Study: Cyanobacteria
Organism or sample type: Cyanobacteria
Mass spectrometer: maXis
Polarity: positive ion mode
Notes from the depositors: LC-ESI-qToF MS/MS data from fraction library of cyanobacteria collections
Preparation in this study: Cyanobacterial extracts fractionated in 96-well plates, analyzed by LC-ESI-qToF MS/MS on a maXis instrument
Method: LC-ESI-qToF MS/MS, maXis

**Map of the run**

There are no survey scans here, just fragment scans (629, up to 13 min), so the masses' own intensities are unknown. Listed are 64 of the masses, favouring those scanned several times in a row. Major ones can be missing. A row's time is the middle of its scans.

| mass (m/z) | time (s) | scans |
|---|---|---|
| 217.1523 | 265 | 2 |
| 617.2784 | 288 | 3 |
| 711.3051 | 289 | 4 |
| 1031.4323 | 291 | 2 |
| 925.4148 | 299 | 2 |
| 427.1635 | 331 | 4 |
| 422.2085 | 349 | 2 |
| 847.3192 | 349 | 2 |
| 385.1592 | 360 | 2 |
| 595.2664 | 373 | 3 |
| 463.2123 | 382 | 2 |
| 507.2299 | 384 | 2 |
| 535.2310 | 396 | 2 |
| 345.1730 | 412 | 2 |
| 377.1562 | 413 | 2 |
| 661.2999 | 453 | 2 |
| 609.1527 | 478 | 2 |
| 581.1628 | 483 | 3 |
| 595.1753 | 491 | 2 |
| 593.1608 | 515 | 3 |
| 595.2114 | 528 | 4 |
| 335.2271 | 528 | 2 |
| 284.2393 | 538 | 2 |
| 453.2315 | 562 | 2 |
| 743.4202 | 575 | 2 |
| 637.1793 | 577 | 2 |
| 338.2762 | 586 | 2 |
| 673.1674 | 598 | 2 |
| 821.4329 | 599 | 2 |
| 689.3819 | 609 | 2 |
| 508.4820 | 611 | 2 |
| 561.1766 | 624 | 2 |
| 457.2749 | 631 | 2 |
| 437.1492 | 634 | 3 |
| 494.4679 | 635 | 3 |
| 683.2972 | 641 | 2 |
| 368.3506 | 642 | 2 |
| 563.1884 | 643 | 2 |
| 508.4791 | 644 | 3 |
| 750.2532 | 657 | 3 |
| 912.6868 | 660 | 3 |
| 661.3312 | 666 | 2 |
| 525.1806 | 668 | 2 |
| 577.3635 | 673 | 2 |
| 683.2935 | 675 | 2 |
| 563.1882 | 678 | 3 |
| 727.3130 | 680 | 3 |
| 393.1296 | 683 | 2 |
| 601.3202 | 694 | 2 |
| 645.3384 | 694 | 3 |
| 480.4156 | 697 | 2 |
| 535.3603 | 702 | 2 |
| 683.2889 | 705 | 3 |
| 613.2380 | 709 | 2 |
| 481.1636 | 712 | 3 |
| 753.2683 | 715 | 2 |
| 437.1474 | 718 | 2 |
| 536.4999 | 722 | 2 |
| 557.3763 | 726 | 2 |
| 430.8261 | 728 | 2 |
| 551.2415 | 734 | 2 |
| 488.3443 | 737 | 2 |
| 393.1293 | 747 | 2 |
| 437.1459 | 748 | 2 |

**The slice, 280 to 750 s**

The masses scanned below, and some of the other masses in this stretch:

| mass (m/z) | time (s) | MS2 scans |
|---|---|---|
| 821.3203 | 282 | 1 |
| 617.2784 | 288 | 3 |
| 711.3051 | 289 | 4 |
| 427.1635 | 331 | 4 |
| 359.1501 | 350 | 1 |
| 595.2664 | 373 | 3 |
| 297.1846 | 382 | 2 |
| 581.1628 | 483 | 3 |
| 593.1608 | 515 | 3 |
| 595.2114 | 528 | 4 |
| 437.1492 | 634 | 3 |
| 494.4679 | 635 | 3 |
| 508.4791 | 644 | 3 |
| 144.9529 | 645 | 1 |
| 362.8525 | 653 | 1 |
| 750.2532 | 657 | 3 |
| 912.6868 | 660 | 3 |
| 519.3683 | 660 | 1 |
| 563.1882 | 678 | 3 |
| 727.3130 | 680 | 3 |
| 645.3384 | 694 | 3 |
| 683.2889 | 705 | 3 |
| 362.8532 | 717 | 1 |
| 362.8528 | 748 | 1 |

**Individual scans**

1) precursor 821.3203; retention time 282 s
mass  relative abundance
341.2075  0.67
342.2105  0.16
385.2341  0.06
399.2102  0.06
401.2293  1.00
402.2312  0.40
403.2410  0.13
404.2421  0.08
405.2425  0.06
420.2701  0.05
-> Ion formula probably C40H53O18+. (p = 0.55).
Assigned peaks:
  341.2075: C22H29O3+
  385.2341: C24H33O4+
  399.2102: C31H27+
  403.2410: C31H31+
  405.2425: C27H33O3+

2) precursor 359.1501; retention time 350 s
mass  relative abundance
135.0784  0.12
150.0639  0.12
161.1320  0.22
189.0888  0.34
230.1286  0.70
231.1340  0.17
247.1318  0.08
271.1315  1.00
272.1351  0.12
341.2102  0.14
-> Ion formula probably C20H23O6+. (p = 0.55).
Assigned peaks:
  135.0784: C9H11O+
  161.1320: C12H17+
  189.0888: C12H13O2+
  247.1318: C15H19O3+
  271.1315: C17H19O3+ loss of C3H4O3

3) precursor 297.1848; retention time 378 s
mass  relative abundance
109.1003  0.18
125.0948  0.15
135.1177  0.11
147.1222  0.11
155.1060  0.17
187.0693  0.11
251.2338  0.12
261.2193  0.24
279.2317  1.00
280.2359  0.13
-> Ion formula probably C18H26NaO2+. Another ion of the same compound would help confirm this. Much of the strong signal is not assigned to this ion.

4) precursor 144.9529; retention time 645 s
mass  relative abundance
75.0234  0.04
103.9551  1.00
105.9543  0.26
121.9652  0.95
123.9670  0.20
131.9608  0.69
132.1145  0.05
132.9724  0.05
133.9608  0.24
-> Reads as inorganic or metal-containing ion. (p = 0.80)

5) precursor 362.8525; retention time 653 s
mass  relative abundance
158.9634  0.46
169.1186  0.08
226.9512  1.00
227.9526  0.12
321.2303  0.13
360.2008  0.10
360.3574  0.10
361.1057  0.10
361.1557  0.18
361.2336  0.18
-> Reads as inorganic or metal-containing ion. This scan alone may not settle the call. (p = 0.59)

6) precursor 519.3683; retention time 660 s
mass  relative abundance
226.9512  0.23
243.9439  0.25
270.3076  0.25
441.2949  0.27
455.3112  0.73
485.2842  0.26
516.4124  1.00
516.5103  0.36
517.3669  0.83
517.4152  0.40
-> Ion formula probably C29H52NaO6+. This scan alone may not settle the call.

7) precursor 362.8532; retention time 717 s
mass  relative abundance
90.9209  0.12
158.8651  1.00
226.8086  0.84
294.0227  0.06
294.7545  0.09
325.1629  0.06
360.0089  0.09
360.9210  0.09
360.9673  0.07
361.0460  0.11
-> Reads as inorganic or metal-containing ion. This scan alone may not settle the call. (p = 0.56)

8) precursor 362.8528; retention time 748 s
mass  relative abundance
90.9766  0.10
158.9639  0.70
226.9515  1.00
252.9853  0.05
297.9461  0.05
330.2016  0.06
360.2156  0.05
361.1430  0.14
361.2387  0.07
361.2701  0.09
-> Reads as inorganic or metal-containing ion. (p = 0.80)

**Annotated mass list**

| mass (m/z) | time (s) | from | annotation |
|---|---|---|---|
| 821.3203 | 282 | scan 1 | tentatively C40H53O18+ |
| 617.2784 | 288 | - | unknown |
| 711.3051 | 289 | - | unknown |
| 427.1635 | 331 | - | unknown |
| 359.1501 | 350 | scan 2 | tentatively C20H23O6+ |
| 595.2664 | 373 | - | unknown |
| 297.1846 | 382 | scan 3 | tentatively C18H26NaO2+ (the spectrum may be mixed) |
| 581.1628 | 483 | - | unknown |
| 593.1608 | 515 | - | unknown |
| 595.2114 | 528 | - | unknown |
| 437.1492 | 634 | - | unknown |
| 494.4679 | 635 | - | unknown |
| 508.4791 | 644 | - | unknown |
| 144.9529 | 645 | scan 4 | probably an inorganic or metal-containing ion |
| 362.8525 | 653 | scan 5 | probably an inorganic or metal-containing ion |
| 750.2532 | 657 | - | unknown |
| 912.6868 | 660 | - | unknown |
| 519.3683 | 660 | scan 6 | tentatively C29H52NaO6+ |
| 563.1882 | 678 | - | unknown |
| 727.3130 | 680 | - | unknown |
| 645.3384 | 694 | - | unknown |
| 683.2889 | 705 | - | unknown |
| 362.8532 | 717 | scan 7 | probably an inorganic or metal-containing ion |
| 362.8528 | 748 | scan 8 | probably an inorganic or metal-containing ion |